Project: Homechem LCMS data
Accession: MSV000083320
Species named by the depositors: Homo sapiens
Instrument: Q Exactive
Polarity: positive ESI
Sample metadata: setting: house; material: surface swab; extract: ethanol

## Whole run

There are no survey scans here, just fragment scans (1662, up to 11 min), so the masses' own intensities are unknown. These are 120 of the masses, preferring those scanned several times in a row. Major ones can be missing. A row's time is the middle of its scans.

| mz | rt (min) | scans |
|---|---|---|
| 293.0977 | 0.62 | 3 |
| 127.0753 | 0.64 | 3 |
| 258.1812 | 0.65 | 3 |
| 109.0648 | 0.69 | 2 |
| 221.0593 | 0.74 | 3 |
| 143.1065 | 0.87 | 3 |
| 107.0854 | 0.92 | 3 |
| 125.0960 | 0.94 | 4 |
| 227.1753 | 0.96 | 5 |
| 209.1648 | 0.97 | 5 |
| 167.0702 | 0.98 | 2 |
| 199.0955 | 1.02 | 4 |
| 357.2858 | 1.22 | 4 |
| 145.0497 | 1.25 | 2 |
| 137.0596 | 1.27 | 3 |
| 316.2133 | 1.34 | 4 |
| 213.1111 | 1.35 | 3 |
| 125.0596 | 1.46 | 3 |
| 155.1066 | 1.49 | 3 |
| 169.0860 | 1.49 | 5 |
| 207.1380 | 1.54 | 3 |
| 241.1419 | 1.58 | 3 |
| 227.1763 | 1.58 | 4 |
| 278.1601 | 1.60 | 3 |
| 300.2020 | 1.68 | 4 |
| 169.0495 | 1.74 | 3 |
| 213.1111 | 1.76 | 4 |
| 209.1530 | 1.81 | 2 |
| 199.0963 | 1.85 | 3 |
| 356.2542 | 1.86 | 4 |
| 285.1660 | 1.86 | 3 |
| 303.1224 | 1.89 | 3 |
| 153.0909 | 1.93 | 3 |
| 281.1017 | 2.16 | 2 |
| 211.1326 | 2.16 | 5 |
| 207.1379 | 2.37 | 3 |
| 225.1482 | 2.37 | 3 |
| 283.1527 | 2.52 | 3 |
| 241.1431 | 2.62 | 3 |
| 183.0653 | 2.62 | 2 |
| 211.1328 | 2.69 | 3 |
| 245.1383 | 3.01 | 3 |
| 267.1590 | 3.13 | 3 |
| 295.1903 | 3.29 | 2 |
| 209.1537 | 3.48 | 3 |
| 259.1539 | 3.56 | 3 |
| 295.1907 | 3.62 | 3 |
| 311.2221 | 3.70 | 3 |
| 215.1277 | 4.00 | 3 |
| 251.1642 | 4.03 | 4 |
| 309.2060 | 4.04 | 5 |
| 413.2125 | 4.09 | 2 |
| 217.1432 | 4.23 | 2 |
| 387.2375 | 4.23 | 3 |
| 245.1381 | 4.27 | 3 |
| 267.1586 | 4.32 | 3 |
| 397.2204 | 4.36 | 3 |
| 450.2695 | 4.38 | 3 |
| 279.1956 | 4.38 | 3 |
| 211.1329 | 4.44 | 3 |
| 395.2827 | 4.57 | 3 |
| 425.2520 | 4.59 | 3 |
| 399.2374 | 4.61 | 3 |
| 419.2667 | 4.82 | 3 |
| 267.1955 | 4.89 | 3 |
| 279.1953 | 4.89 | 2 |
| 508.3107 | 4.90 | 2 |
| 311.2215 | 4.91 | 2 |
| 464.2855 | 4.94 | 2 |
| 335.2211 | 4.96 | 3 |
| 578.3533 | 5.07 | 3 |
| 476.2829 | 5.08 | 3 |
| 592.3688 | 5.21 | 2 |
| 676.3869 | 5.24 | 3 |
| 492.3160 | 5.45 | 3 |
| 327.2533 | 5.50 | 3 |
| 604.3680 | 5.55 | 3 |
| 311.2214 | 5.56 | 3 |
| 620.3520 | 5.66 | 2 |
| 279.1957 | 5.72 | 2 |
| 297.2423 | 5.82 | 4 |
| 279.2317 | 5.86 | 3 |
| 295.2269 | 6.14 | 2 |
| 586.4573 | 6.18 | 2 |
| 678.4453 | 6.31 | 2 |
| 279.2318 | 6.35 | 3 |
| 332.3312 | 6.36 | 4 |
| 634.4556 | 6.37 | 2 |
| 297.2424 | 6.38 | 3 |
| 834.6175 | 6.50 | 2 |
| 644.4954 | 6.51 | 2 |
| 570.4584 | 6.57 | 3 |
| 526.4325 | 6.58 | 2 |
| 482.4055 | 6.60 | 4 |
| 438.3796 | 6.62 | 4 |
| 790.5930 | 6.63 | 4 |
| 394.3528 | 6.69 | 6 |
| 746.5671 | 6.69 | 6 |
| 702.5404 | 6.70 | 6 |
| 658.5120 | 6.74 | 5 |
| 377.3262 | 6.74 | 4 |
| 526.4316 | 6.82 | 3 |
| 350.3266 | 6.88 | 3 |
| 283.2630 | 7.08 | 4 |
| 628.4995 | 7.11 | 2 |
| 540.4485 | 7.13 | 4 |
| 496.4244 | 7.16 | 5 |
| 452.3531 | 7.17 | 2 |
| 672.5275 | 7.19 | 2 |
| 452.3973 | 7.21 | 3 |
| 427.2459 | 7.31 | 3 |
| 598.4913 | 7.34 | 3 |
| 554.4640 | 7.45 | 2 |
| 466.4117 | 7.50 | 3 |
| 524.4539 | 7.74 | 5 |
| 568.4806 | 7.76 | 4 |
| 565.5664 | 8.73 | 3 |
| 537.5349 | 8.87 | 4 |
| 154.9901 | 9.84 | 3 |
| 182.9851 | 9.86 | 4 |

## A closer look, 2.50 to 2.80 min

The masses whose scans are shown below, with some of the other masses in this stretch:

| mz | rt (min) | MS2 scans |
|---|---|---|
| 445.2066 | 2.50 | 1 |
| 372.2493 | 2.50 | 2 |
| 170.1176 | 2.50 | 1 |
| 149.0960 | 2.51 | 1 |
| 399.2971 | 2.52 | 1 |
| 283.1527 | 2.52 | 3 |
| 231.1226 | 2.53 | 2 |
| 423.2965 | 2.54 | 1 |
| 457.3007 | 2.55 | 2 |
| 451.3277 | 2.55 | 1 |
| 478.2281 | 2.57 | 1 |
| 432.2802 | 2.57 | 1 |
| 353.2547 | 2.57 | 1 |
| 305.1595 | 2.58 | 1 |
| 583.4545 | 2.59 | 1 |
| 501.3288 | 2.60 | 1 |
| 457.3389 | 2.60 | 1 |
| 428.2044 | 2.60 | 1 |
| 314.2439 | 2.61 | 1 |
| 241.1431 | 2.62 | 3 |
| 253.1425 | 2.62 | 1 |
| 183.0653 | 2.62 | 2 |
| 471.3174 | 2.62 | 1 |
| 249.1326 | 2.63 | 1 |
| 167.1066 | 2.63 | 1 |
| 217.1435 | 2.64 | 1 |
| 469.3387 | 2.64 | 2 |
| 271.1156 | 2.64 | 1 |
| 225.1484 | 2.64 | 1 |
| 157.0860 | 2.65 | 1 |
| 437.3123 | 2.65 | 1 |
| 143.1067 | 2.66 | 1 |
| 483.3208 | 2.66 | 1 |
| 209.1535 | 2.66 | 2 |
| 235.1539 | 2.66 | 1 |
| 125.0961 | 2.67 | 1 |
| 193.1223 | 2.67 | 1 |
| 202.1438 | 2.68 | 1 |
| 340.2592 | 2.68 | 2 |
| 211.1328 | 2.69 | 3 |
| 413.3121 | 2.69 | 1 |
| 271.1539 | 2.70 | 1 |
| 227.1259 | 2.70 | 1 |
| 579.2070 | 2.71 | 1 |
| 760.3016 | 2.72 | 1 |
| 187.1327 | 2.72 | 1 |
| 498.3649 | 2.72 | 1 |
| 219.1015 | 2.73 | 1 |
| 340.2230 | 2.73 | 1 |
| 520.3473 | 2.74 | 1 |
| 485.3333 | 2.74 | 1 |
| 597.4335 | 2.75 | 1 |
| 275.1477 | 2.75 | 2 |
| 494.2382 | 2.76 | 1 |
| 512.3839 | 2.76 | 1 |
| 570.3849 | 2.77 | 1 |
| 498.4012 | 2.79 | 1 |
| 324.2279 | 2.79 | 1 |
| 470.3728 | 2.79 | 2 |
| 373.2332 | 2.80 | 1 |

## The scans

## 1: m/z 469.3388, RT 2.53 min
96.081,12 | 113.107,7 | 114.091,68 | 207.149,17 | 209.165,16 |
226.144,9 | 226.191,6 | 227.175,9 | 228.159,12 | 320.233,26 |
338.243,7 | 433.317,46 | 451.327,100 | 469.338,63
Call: Likely formula C24H44N4O5 ([M+H]+, ion C24H45N4O5+).
Candidates for C24H44N4O5 [M+H]+, with the chance of each: 11% O=C1CCCCCNC(=O)CCCCCNC(=O)CCCC(O)CNC(=O)CCCCCN1 (in silico); 3% O=C1CCCCCNC(=O)CCCCCNC(=O)CCC(O)CCNC(=O)CCCCCN1 (in silico); 86% something else
Fragment ions: 469.338 C24H45N4O5+ (precursor); 451.327 C24H43N4O4+ (loss of H2O); 433.317 C24H41N4O3+ (loss of 2 H2O); 338.243 C18H32N3O3+ (loss of C6H13NO2); 320.233 C18H30N3O2+ (loss of C6H15NO3); 228.159 C12H22NO3+; 227.175 C12H23N2O2+; 226.191 C12H24N3O+; 226.144 C12H20NO3+; 209.165 C12H21N2O+; 207.149 C12H19N2O+; 114.091 C6H12NO+; 113.107 C6H13N2+; 96.081 C6H10N+

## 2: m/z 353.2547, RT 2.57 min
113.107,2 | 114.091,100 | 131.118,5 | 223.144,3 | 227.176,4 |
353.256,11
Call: The ion is C18H33N4O3+.
Fragment ions: 353.256 C18H33N4O3+ (precursor); 131.118 C6H15N2O+; 114.091 C6H12NO+

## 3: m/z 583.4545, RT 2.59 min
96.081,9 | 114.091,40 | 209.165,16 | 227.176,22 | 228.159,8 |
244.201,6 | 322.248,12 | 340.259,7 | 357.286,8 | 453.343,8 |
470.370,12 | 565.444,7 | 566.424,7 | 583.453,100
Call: Likely formula C30H58N6O5 ([M+H]+, ion C30H59N6O5+).
Fragment ions: 583.453 C30H59N6O5+ (precursor); 565.444 C30H57N6O4+ (loss of H2O); 470.370 C24H48N5O4+ (loss of C6H11NO); 453.343 C24H45N4O4+ (loss of C6H14N2O); 357.286 C18H37N4O3+; 340.259 C18H34N3O3+; 322.248 C18H32N3O2+; 244.201 C12H26N3O2+; 228.159 C12H22NO3+; 227.176 C12H23N2O2+; 209.165 C12H21N2O+; 114.091 C6H12NO+; 96.081 C6H10N+

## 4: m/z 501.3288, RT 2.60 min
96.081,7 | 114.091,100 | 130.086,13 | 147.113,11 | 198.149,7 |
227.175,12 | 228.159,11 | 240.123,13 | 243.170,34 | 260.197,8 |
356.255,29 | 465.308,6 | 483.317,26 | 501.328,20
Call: Likely formula C24H44N4O7 ([M+H]+, ion C24H45N4O7+).
Fragment ions: 501.328 C24H45N4O7+ (precursor); 483.317 C24H43N4O6+ (loss of H2O); 465.308 C24H41N4O5+ (loss of 2 H2O); 356.255 C18H34N3O4+ (loss of C6H11NO3); 260.197 C12H26N3O3+; 243.170 C12H23N2O3+; 240.123 C12H18NO4+; 228.159 C12H22NO3+; 227.175 C12H23N2O2+; 198.149 C11H20NO2+; 147.113 C6H15N2O2+; 130.086 C6H12NO2+; 114.091 C6H12NO+; 96.081 C6H10N+

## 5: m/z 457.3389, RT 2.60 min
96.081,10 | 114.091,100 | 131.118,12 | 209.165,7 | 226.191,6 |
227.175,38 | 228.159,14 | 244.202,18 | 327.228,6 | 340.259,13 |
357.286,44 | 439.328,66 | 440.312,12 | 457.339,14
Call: Likely formula C23H44N4O5 ([M+H]+, ion C23H45N4O5+).
Fragment ions: 457.339 C23H45N4O5+ (precursor); 440.312 C23H42N3O5+ (loss of NH3); 439.328 C23H43N4O4+ (loss of H2O); 357.286 C18H37N4O3+ (loss of C5H8O2); 340.259 C18H34N3O3+ (loss of C5H11NO2); 327.228 C17H31N2O4+ (loss of C6H14N2O); 244.202 C12H26N3O2+; 228.159 C12H22NO3+; 227.175 C12H23N2O2+; 226.191 C12H24N3O+; 209.165 C12H21N2O+; 131.118 C6H15N2O+; 114.091 C6H12NO+; 96.081 C6H10N+

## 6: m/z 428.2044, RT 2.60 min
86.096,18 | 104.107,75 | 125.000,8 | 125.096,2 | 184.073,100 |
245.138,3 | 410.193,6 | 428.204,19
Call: Likely the lipid LPC 9:1;O2 (C17H34NO9P, [M+H]+).
Fragment ions: 428.204 C17H35NO9P+ (precursor); 410.193 C17H33NO8P+ (loss of H2O); 184.073 C5H15NO4P+; 125.000 C2H6O4P+; 104.107 C5H14NO+; 86.096 C5H12N+

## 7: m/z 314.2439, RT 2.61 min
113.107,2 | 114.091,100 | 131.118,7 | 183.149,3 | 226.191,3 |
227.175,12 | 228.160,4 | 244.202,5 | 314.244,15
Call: Likely formula C16H31N3O3 ([M+H]+, ion C16H32N3O3+).
Fragment ions: 314.244 C16H32N3O3+ (precursor); 244.202 C12H26N3O2+ (loss of C4H6O); 228.160 C12H22NO3+ (loss of C4H10N2); 227.175 C12H23N2O2+ (loss of C4H9NO); 131.118 C6H15N2O+ (loss of C10H17NO2); 114.091 C6H12NO+

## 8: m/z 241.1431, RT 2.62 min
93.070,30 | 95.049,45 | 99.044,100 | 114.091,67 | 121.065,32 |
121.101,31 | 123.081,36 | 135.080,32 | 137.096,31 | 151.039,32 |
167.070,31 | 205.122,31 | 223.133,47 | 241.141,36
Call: Likely formula C13H20O4 ([M+H]+, ion C13H21O4+).
Fragment ions: 241.141 C13H21O4+ (precursor); 223.133 C13H19O3+ (loss of H2O); 205.122 C13H17O2+ (loss of 2 H2O); 167.070 C9H11O3+ (loss of C4H10O); 137.096 C9H13O+ (loss of C4H8O3); 135.080 C9H11O+ (loss of C4H10O3); 123.081 C8H11O+ (loss of C5H10O3); 121.101 C9H13+ (loss of C4H8O4); 121.065 C8H9O+ (loss of C5H12O3); 99.044 C5H7O2+ (loss of C8H14O2); 95.049 C6H7O+ (loss of C7H14O3); 93.070 C7H9+ (loss of C6H12O4)

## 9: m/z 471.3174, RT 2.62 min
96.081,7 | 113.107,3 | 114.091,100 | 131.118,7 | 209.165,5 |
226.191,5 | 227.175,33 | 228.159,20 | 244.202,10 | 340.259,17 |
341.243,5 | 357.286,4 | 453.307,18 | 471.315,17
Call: Likely formula C23H42N4O6 ([M+H]+, ion C23H43N4O6+). Class: Fatty Acyls.
Candidates for C23H42N4O6 [M+H]+, with the chance of each: 10% NC(=O)CCCCCNC(=O)CCCCCNC(=O)CCCCCNC(=O)CCCC(=O)O (in silico); 90% something else
Fragment ions: 471.315 C23H43N4O6+ (precursor); 453.307 C23H41N4O5+ (loss of H2O); 341.243 C18H33N2O4+ (loss of C5H10N2O2); 340.259 C18H34N3O3+ (loss of C5H9NO3); 244.202 C12H26N3O2+; 228.159 C12H22NO3+; 227.175 C12H23N2O2+; 226.191 C12H24N3O+; 209.165 C12H21N2O+; 131.118 C6H15N2O+; 114.091 C6H12NO+; 96.081 C6H10N+

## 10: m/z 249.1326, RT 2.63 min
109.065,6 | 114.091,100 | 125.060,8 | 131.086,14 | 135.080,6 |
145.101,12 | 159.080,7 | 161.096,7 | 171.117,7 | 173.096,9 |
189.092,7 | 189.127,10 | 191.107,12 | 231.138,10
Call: Best ion formula, uncertain: C11H21O6+. A better scan would help confirm this. Much of the strong signal is not assigned to this ion.

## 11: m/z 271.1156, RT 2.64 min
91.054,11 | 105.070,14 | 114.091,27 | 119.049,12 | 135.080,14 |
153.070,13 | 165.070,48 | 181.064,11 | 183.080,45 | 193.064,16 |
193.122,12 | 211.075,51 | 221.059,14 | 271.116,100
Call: Best ion formula, uncertain: C11H20NaO6+. This ion alone may not settle the call. Much of the strong signal is not assigned to this ion.

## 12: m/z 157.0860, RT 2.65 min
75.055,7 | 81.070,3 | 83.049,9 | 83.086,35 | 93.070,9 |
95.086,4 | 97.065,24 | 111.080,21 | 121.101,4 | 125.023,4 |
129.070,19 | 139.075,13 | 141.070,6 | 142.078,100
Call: The ion is C8H13O3+. May be an in-source fragment.

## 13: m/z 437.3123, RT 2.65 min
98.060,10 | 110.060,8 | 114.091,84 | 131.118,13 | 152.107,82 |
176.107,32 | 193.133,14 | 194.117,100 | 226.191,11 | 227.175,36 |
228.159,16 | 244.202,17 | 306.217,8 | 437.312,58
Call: Likely formula C23H40N4O4 ([M+H]+, ion C23H41N4O4+).
Fragment ions: 437.312 C23H41N4O4+ (precursor); 306.217 C17H28N3O2+ (loss of C6H13NO2); 244.202 C12H26N3O2+ (loss of C11H15NO2); 228.159 C12H22NO3+; 227.175 C12H23N2O2+; 226.191 C12H24N3O+; 194.117 C11H16NO2+; 193.133 C11H17N2O+; 176.107 C11H14NO+; 152.107 C9H14NO+; 131.118 C6H15N2O+; 114.091 C6H12NO+; 110.060 C6H8NO+; 98.060 C5H8NO+

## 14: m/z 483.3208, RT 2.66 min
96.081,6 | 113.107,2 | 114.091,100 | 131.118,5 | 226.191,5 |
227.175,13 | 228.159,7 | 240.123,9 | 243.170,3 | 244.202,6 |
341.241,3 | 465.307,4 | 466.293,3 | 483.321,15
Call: By mass alone: 114.091 C6H12NO+, 96.081 C6H10N+. Tentative formulas, best first: C22H48N2O7P+, score 0.17.

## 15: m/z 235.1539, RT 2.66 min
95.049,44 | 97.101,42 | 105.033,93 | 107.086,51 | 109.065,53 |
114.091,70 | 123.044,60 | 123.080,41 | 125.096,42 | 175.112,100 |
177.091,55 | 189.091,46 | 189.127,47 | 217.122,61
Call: The ion is C11H23O5+.
Fragment ions: 123.080 C8H11O+; 123.044 C7H7O2+; 109.065 C7H9O+; 107.086 C8H11+; 105.033 C7H5O+; 97.101 C7H13+ (loss of C4H10O5); 95.049 C6H7O+

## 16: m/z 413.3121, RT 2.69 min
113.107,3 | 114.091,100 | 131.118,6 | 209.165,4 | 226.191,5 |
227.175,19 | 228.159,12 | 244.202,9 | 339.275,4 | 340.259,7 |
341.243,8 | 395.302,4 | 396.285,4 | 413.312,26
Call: Best ion formula, uncertain: C21H41N4O4+.
Fragment ions: 413.312 C21H41N4O4+ (precursor); 395.302 C21H39N4O3+ (loss of H2O); 341.243 C18H33N2O4+ (loss of C3H8N2); 340.259 C18H34N3O3+ (loss of C3H7NO); 339.275 C18H35N4O2+ (loss of C3H6O2); 244.202 C12H26N3O2+ (loss of C9H15NO2); 228.159 C12H22NO3+ (loss of C9H19N3O); 227.175 C12H23N2O2+ (loss of C9H18N2O2); 226.191 C12H24N3O+ (loss of C9H17NO3); 209.165 C12H21N2O+; 131.118 C6H15N2O+; 114.091 C6H12NO+

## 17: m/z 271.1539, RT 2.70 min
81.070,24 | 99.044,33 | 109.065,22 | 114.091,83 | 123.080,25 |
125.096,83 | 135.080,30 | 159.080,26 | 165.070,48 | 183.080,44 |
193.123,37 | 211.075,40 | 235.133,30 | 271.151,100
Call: Neutral losses: 2 H2O to 235.133. By mass alone: 135.080 C9H11O+, 123.080 C8H11O+, 114.091 C6H12NO+, 109.065 C7H9O+, 99.044 C5H7O2+, 81.070 C6H9+.

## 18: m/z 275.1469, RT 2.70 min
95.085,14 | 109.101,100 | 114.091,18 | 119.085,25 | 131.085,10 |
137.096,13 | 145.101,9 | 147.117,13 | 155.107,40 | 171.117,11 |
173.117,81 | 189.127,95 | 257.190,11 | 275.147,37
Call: By mass alone: 171.117 C13H15+, 155.107 C9H15O2+, 147.117 C11H15+, 145.101 C11H13+, 137.096 C9H13O+, 131.085 C10H11+, 119.085 C9H11+, 114.091 C6H12NO+, 109.101 C8H13+, 95.085 C7H11+.

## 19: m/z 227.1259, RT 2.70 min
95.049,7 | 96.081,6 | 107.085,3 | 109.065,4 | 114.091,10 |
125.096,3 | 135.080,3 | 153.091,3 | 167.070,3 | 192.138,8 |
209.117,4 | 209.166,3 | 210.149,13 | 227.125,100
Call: Best ion formula, uncertain: C10H20NaO4+. This spectrum alone may not be enough to confirm it.

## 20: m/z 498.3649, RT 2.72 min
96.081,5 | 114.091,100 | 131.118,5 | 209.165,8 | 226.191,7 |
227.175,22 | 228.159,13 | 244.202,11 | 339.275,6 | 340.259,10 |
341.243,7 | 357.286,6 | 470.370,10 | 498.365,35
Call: Likely formula C25H47N5O5 ([M+H]+, ion C25H48N5O5+).
Candidates for C25H47N5O5 [M+H]+, with the chance of each: 18% NC(=O)CCCCCNC(=O)CCCCCNC(=O)CCCCCNC(=O)CCCCCNC=O (in silico); 82% something else
Fragment ions: 498.365 C25H48N5O5+ (precursor); 470.370 C24H48N5O4+ (loss of CO); 357.286 C18H37N4O3+ (loss of C7H11NO2); 341.243 C18H33N2O4+ (loss of C7H15N3O); 340.259 C18H34N3O3+ (loss of C7H14N2O2); 339.275 C18H35N4O2+ (loss of C7H13NO3); 244.202 C12H26N3O2+; 228.159 C12H22NO3+; 227.175 C12H23N2O2+; 226.191 C12H24N3O+; 209.165 C12H21N2O+; 131.118 C6H15N2O+; 114.091 C6H12NO+; 96.081 C6H10N+

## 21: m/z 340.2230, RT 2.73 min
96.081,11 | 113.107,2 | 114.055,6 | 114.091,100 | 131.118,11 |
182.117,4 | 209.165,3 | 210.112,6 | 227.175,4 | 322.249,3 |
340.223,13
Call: Likely formula C17H29N3O4 ([M+H]+, ion C17H30N3O4+).
Fragment ions: 340.223 C17H30N3O4+ (precursor); 227.175 C12H23N2O2+ (loss of C5H7NO2); 210.112 C11H16NO3+ (loss of C6H14N2O); 131.118 C6H15N2O+; 114.091 C6H12NO+; 114.055 C5H8NO2+; 96.081 C6H10N+

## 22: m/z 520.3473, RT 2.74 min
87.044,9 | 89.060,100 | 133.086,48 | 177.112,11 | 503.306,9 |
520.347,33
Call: Elutes with scan 20, and together they fit one molecule, C25H47N5O5, as [M+H]+ there and [M+Na]+ here. The ion is then C25H47N5NaO5+.
Fragment ions: 520.347 C25H47N5NaO5+ (precursor); 87.044 C4H7O2+

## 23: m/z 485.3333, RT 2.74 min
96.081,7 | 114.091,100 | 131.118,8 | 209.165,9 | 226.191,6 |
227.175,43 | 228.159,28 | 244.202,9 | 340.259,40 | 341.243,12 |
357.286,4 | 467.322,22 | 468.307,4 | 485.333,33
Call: Likely formula C24H44N4O6 ([M+H]+, ion C24H45N4O6+). Class: Carboxylic acids and derivatives.
Fragment ions: 485.333 C24H45N4O6+ (precursor); 467.322 C24H43N4O5+ (loss of H2O); 341.243 C18H33N2O4+ (loss of C6H12N2O2); 340.259 C18H34N3O3+ (loss of C6H11NO3); 244.202 C12H26N3O2+; 228.159 C12H22NO3+; 227.175 C12H23N2O2+; 226.191 C12H24N3O+; 209.165 C12H21N2O+; 131.118 C6H15N2O+; 114.091 C6H12NO+; 96.081 C6H10N+

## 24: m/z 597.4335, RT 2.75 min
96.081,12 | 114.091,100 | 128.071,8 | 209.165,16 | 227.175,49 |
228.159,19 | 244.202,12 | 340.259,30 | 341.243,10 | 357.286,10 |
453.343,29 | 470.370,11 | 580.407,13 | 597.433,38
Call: Likely formula C30H56N6O6 ([M+H]+, ion C30H57N6O6+).
Candidates for C30H56N6O6 [M+H]+, with the chance of each: 19% NC(=O)CCCCCNC(=O)CCCCCNC(=O)CCCCCNC(=O)CCCCCNC(=O)CCCCC(N)=O (in silico); 81% something else
Fragment ions: 597.433 C30H57N6O6+ (precursor); 580.407 C30H54N5O6+ (loss of NH3); 470.370 C24H48N5O4+ (loss of C6H9NO2); 453.343 C24H45N4O4+ (loss of C6H12N2O2); 357.286 C18H37N4O3+; 341.243 C18H33N2O4+; 340.259 C18H34N3O3+; 244.202 C12H26N3O2+; 228.159 C12H22NO3+; 227.175 C12H23N2O2+; 209.165 C12H21N2O+; 128.071 C6H10NO2+; 114.091 C6H12NO+; 96.081 C6H10N+

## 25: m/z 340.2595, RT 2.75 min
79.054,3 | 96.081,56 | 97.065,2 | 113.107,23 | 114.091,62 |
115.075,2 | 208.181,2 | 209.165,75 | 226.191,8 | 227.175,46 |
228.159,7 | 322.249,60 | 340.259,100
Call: The ion is C18H34N3O3+. Class: Lactams.
Fragment ions: 340.259 C18H34N3O3+ (precursor); 322.249 C18H32N3O2+ (loss of H2O); 228.159 C12H22NO3+ (loss of C6H12N2); 227.175 C12H23N2O2+ (loss of C6H11NO); 226.191 C12H24N3O+ (loss of C6H10O2); 209.165 C12H21N2O+ (loss of C6H13NO2); 114.091 C6H12NO+; 113.107 C6H13N2+; 96.081 C6H10N+; 79.054 C6H7+

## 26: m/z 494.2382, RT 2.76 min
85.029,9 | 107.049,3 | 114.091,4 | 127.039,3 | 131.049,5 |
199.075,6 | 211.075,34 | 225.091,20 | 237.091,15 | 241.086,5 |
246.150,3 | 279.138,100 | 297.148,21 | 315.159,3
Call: Likely formula C25H32O9 ([M+NH4]+, ion C25H36NO9+). Much of the strong signal is not assigned to this ion.

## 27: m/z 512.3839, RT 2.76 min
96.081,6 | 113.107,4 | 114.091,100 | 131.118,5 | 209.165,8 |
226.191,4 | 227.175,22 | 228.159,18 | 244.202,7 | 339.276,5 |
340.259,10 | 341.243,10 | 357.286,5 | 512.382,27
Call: Tentative formulas, best first: C31H50N3O3+, score 0.84. Top candidate: [M+H]+ of C31H49N3O3. If C31H50N3O3+: assigned product ions: 340.259 C18H34N3O3+, 244.202 C12H26N3O2+, 228.159 C12H22NO3+, 227.175 C12H23N2O2+, 209.165 C12H21N2O+, 131.118 C6H15N2O+, 114.091 C6H12NO+, 96.081 C6H10N+.

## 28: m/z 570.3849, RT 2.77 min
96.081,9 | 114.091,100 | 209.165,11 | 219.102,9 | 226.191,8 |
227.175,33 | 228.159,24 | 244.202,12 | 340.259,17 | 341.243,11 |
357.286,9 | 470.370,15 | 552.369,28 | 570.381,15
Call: Likely formula C28H51N5O7 ([M+H]+, ion C28H52N5O7+).
Candidates for C28H51N5O7 [M+H]+, with the chance of each: 10% NC(=O)CCCCCNC(=O)CCCCCNC(=O)CCCCCNC(=O)CCCCCNC(=O)CCC(=O)O (in silico); 90% something else
Fragment ions: 570.381 C28H52N5O7+ (precursor); 470.370 C24H48N5O4+ (loss of C4H4O3); 357.286 C18H37N4O3+; 341.243 C18H33N2O4+; 340.259 C18H34N3O3+; 244.202 C12H26N3O2+; 228.159 C12H22NO3+; 227.175 C12H23N2O2+; 226.191 C12H24N3O+; 219.102 C13H15O3+; 209.165 C12H21N2O+; 114.091 C6H12NO+; 96.081 C6H10N+

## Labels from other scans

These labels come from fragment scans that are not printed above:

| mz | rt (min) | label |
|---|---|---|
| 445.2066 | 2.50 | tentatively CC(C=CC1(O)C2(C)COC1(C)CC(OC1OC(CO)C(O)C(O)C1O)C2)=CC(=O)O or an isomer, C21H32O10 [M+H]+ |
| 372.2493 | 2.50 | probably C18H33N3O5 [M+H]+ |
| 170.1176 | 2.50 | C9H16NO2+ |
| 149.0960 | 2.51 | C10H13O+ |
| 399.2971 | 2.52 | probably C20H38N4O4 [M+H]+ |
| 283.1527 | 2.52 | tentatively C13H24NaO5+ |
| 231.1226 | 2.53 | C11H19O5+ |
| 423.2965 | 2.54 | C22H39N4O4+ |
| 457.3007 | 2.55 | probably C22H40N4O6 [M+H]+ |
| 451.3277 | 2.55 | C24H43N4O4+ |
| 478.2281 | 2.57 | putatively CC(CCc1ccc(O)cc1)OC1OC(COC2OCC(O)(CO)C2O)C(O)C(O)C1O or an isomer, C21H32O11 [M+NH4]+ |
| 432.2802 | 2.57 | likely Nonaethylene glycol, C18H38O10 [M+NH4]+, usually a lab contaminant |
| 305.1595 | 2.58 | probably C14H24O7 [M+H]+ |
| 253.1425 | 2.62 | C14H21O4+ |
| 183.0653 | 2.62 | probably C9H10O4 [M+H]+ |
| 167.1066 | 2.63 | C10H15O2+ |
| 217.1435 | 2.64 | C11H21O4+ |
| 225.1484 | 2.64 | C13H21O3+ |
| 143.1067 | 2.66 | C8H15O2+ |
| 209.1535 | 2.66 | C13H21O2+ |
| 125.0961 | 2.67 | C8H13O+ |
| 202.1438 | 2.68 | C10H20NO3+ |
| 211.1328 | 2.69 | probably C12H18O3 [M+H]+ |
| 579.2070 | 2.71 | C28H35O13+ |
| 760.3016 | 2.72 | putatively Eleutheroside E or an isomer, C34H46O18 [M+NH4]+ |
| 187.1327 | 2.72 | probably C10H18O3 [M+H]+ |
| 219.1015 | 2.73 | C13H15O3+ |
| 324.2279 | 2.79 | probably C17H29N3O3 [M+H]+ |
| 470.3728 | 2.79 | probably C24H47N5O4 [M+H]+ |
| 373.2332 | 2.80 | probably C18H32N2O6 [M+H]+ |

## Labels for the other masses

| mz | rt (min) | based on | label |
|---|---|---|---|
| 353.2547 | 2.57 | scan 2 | C18H33N4O3+ |
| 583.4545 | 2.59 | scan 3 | probably C30H58N6O5 [M+H]+ |
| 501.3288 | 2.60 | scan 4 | probably C24H44N4O7 [M+H]+ |
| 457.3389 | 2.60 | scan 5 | probably C23H44N4O5 [M+H]+ |
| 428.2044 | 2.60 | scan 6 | likely LPC 9:1;O2, C17H34NO9P [M+H]+ |
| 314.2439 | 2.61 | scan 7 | probably C16H31N3O3 [M+H]+ |
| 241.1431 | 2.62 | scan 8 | probably C13H20O4 [M+H]+ |
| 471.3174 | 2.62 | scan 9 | probably C23H42N4O6 [M+H]+ |
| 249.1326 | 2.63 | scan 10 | tentatively C11H21O6+ (the spectrum may be mixed) |
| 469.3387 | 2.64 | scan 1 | probably C24H44N4O5 [M+H]+ |
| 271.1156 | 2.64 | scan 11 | tentatively C11H20NaO6+ (the spectrum may be mixed) |
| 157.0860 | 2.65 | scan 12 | probably C8H13O3+ |
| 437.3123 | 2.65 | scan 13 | probably C23H40N4O4 [M+H]+ |
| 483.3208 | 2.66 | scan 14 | no label |
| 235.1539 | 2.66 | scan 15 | C11H23O5+ |
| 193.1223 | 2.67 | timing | probably [M+H-H2O]+ of the molecule that gives 211.1328 (C12H18O3) |
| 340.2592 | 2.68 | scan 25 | C18H34N3O3+ |
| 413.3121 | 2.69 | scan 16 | tentatively C21H41N4O4+ |
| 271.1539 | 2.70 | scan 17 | no label |
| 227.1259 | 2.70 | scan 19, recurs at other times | tentatively C10H20NaO4+ (perhaps background, or a peak's tail) |
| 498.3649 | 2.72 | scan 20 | probably C25H47N5O5 [M+H]+ |
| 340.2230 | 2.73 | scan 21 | probably C17H29N3O4 [M+H]+ |
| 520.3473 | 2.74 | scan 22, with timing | probably [M+Na]+ of the molecule that gives 498.3649 (C25H47N5O5) |
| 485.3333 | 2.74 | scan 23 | probably C24H44N4O6 [M+H]+ |
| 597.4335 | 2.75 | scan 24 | probably C30H56N6O6 [M+H]+ |
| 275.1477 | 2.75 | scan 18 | no label |
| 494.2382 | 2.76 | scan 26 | probably C25H32O9 [M+NH4]+ (the spectrum may be mixed) |
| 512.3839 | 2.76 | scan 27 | no label |
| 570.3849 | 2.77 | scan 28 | probably C28H51N5O7 [M+H]+ |
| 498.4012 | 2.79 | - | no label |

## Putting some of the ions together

- At 2.69 min, 2 masses probably come from one molecule, C12H18O3: 211.1328 [M+H]+ and 193.1223 [M+H-H2O]+.
- At 2.72 min, 2 masses probably come from one molecule, C25H47N5O5: 498.3649 [M+H]+ and 520.3473 [M+Na]+.